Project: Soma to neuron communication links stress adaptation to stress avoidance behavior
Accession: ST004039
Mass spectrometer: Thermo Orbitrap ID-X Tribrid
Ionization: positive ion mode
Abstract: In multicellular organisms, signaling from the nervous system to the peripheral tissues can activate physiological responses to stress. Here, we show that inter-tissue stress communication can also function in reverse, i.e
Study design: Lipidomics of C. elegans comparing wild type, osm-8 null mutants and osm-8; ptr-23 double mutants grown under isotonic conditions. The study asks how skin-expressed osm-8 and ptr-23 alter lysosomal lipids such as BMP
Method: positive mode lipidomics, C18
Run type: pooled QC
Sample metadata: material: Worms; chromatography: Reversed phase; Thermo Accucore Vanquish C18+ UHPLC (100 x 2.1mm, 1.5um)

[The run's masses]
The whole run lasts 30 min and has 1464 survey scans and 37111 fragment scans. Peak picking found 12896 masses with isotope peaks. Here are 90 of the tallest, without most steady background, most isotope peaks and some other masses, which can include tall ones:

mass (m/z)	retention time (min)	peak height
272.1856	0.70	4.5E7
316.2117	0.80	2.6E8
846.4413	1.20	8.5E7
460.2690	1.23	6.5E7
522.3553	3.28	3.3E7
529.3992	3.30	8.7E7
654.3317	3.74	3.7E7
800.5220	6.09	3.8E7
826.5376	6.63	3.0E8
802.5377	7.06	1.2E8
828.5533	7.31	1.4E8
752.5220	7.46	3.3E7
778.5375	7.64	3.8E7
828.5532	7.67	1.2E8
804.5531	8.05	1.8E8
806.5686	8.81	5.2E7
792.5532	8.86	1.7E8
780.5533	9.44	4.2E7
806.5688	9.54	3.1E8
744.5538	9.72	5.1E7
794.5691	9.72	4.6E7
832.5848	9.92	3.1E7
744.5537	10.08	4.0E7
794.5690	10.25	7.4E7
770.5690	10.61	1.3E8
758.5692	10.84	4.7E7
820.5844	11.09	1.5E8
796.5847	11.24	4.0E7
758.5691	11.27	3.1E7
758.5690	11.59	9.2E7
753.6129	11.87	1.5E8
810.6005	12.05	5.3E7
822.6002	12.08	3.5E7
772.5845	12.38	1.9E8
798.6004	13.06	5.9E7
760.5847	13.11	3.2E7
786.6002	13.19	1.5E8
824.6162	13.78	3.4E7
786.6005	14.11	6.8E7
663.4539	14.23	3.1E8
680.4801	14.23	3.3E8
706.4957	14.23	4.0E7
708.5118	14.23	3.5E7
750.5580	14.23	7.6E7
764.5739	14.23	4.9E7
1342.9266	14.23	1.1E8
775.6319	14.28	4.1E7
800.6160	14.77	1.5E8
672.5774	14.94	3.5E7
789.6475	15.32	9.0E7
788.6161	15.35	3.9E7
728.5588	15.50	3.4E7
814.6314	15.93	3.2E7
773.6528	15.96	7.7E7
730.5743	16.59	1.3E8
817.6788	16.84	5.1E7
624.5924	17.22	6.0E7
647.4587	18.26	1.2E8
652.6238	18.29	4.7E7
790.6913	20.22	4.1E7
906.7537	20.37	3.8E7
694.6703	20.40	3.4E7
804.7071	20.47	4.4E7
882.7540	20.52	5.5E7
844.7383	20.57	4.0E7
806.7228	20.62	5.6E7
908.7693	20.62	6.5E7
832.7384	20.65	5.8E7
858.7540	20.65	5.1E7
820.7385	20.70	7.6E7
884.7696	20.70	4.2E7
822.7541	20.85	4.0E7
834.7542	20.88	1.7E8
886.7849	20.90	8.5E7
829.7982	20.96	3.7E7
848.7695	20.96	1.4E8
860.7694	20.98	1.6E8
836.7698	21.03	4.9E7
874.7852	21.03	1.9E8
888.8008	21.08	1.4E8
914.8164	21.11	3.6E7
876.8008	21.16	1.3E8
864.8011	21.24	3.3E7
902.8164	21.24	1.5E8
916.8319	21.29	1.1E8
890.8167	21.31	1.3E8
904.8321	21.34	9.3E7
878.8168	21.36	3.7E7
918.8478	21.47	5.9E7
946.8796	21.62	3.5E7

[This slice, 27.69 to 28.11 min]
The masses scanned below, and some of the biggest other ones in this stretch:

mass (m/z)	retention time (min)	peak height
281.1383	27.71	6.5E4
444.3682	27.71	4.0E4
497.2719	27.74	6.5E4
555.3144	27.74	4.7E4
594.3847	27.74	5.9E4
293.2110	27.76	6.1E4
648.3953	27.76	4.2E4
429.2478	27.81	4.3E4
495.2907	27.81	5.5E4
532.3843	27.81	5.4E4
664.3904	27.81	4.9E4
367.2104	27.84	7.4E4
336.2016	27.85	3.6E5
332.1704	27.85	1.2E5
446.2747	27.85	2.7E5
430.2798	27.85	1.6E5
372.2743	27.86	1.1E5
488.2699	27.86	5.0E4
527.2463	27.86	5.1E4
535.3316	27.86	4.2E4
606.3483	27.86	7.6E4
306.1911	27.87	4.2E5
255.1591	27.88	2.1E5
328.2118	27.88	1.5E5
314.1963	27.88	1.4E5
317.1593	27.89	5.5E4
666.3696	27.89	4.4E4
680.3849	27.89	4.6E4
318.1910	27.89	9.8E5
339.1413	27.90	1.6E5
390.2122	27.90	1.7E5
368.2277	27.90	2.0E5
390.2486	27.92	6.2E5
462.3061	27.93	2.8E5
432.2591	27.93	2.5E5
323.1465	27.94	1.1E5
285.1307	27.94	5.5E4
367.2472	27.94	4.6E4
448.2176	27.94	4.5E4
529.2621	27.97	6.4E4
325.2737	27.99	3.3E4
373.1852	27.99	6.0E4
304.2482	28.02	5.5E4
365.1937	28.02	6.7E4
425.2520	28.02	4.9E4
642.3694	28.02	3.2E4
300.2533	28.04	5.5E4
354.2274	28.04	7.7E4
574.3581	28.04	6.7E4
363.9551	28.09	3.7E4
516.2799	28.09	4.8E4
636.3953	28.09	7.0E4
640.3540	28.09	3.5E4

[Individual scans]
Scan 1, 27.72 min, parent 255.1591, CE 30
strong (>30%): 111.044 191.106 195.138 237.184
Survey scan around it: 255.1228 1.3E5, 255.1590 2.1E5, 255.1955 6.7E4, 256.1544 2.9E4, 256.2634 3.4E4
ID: Precursor loses C2H4O2 to 195.138. Assigned ions: 195.138 C12H19O2+, 191.106 C12H15O2+, 111.044 C6H7O2+. Tentative composition C14H23O4+. (p = 0.85) The spectrum may be mixed.

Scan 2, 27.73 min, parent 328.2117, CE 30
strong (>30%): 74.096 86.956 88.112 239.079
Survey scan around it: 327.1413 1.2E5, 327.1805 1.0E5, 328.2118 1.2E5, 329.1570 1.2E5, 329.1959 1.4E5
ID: Assigned ions: 88.112 C5H14N+, 74.096 C4H12N+. Tentative composition C17H30NO5+. (p = 0.82) The spectrum may be mixed.

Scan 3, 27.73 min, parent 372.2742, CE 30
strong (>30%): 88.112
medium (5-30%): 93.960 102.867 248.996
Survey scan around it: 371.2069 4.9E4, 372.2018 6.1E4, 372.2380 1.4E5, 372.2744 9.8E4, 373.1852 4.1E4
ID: Tentative composition C20H38NO5+. (p = 0.68) The spectrum may be mixed.

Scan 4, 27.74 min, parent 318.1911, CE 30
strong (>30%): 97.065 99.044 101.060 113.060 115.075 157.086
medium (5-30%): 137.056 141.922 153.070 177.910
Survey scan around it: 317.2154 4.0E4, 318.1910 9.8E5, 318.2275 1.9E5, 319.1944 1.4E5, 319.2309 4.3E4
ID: Assigned ions: 115.075 C6H11O2+, 101.060 C5H9O2+, 99.044 C5H7O2+, 97.065 C6H9O+. C15H28NO6+; most likely C15H24O6 as [M+NH4]+. No structure assigned. (p = 0.89)

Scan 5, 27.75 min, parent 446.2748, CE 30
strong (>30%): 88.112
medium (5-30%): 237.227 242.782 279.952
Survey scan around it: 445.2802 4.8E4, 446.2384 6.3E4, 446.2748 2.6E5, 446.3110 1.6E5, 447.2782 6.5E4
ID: Tentative composition C22H40NO8+. This ion alone may not settle the call. (p = 0.69)

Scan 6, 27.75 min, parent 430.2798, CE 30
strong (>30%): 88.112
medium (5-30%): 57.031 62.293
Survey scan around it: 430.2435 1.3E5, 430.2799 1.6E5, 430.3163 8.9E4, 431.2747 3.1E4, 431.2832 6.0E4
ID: Tentative composition C22H40NO7+. This ion alone may not settle the call. (p = 0.67) The spectrum may be mixed.

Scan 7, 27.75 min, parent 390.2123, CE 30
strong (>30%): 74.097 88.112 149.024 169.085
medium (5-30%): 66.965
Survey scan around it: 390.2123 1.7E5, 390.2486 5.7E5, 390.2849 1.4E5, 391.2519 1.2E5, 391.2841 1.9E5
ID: Tentative composition C18H32NO8+. This spectrum alone may not be enough to confirm it. (p = 0.68) The spectrum may be mixed.

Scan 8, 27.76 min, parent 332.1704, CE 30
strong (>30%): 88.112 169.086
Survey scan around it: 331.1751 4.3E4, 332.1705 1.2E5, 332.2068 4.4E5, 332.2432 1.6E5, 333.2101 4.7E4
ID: Assigned product ions: 169.086 C9H13O3+, 88.112 C5H14N+. Tentative composition C15H26NO7+. (p = 0.66) The spectrum may be mixed.

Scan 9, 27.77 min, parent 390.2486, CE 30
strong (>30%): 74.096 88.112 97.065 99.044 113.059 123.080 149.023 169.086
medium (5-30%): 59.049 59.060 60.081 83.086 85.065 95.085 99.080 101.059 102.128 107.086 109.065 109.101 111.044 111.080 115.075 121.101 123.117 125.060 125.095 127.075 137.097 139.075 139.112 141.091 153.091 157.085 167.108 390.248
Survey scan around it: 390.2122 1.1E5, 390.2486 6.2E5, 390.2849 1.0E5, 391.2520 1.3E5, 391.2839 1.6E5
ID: Tentative composition C19H36NO7+. This scan alone may not settle the call. (p = 0.83)

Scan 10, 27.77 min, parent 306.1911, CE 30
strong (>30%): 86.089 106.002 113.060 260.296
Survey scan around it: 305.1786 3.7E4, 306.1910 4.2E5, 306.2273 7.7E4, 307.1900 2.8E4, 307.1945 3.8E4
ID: Ion formula C14H28NO6+; adduct and structure open. This scan alone may not settle the call. Some main peaks are unassigned, so the spectrum may be mixed.

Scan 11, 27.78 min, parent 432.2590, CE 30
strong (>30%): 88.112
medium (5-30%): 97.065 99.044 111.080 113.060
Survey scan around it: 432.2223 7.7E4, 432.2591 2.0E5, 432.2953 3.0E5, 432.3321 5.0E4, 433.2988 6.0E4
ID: Tentative composition C21H38NO8+. This scan alone may not settle the call. (p = 0.79) The spectrum may be mixed.

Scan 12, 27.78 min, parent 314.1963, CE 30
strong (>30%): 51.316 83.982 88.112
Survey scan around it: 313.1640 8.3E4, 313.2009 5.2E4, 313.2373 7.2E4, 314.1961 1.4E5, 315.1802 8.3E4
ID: Tentative composition C16H28NO5+. This ion alone may not settle the call. Some main peaks are unassigned, so the spectrum may be mixed. The spectrum may be mixed.

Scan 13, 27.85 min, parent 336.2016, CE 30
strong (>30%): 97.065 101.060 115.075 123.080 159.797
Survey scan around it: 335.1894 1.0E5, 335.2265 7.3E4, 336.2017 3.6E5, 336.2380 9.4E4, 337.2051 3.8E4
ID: Fragments: 123.080 C8H11O+, 115.075 C6H11O2+, 101.060 C5H9O2+, 97.065 C6H9O+. Ion formula C15H30NO7+; adduct and structure open. (p = 0.92)

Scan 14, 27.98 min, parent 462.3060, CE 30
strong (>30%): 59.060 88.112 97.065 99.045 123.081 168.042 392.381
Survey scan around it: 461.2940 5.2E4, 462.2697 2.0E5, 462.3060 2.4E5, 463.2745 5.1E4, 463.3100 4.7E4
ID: Tentative composition C23H44NO8+. This ion alone may not settle the call. (p = 0.55) The spectrum may be mixed.

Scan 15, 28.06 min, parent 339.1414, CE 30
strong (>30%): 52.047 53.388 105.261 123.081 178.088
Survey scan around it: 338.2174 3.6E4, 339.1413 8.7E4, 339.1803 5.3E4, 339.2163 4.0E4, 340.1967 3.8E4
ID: Ion formula C15H24NaO7+; adduct and structure open. This ion alone may not settle the call. Some main peaks are unassigned, so the spectrum may be mixed. The spectrum may be mixed.

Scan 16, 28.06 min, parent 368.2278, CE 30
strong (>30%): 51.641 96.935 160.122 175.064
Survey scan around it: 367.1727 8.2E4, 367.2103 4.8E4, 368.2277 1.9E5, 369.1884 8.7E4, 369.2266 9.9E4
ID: Tentative composition C16H34NO8+. This ion alone may not settle the call. Some main peaks are unassigned, so the spectrum may be mixed.

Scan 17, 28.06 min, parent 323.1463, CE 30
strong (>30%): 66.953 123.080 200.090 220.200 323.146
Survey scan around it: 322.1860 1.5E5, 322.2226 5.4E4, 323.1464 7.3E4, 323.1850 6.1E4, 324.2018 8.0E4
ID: Ion formula C15H24NaO6+; adduct and structure open. This ion alone may not settle the call. Some main peaks are unassigned, so the spectrum may be mixed. The spectrum may be mixed.

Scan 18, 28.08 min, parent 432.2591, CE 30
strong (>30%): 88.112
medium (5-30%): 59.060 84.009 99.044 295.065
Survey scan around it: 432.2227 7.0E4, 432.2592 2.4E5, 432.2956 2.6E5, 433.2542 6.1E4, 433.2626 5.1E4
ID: Low-mass fragments fit 99.044 C5H7O2+, 88.112 C5H14N+, 59.060 C2H7N2+. The spectrum may be mixed.

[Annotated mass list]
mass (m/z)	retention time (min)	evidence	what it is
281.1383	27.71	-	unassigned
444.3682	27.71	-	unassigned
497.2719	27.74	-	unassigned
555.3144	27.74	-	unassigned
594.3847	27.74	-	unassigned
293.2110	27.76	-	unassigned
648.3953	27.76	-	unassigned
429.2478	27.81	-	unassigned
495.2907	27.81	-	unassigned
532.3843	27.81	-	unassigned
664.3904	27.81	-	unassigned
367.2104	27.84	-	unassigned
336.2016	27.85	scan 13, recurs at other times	C15H30NO7+ (perhaps background, or a peak's tail)
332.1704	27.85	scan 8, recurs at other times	tentatively C15H26NO7+ (the spectrum may be mixed) (perhaps background, or a peak's tail)
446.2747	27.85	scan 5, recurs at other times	tentatively C22H40NO8+ (perhaps background, or a peak's tail)
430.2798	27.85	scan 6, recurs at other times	tentatively C22H40NO7+ (the spectrum may be mixed) (perhaps background, or a peak's tail)
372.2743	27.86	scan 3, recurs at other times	tentatively C20H38NO5+ (the spectrum may be mixed) (perhaps background, or a peak's tail)
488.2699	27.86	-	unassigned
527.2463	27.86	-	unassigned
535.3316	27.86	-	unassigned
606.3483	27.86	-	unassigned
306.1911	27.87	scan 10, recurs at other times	probably C14H28NO6+ (the spectrum may be mixed) (perhaps background, or a peak's tail)
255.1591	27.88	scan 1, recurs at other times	tentatively C14H23O4+ (the spectrum may be mixed) (perhaps background, or a peak's tail)
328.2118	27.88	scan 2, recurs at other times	tentatively C17H30NO5+ (the spectrum may be mixed) (perhaps background, or a peak's tail)
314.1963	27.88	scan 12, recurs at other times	tentatively C16H28NO5+ (the spectrum may be mixed) (perhaps background, or a peak's tail)
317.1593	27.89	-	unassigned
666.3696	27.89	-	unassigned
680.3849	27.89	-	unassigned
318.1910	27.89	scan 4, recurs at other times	probably C15H24O6 [M+NH4]+ (perhaps background, or a peak's tail)
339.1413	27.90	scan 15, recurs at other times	probably C15H24NaO7+ (the spectrum may be mixed) (perhaps background, or a peak's tail)
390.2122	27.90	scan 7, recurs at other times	tentatively C18H32NO8+ (the spectrum may be mixed) (perhaps background, or a peak's tail)
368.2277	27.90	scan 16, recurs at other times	tentatively C16H34NO8+ (the spectrum may be mixed) (perhaps background, or a peak's tail)
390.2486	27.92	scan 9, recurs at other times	tentatively C19H36NO7+ (perhaps background, or a peak's tail)
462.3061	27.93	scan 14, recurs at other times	tentatively C23H44NO8+ (the spectrum may be mixed) (perhaps background, or a peak's tail)
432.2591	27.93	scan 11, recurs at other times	tentatively C21H38NO8+ (the spectrum may be mixed) (perhaps background, or a peak's tail)
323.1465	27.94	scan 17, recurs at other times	probably C15H24NaO6+ (the spectrum may be mixed) (perhaps background, or a peak's tail)
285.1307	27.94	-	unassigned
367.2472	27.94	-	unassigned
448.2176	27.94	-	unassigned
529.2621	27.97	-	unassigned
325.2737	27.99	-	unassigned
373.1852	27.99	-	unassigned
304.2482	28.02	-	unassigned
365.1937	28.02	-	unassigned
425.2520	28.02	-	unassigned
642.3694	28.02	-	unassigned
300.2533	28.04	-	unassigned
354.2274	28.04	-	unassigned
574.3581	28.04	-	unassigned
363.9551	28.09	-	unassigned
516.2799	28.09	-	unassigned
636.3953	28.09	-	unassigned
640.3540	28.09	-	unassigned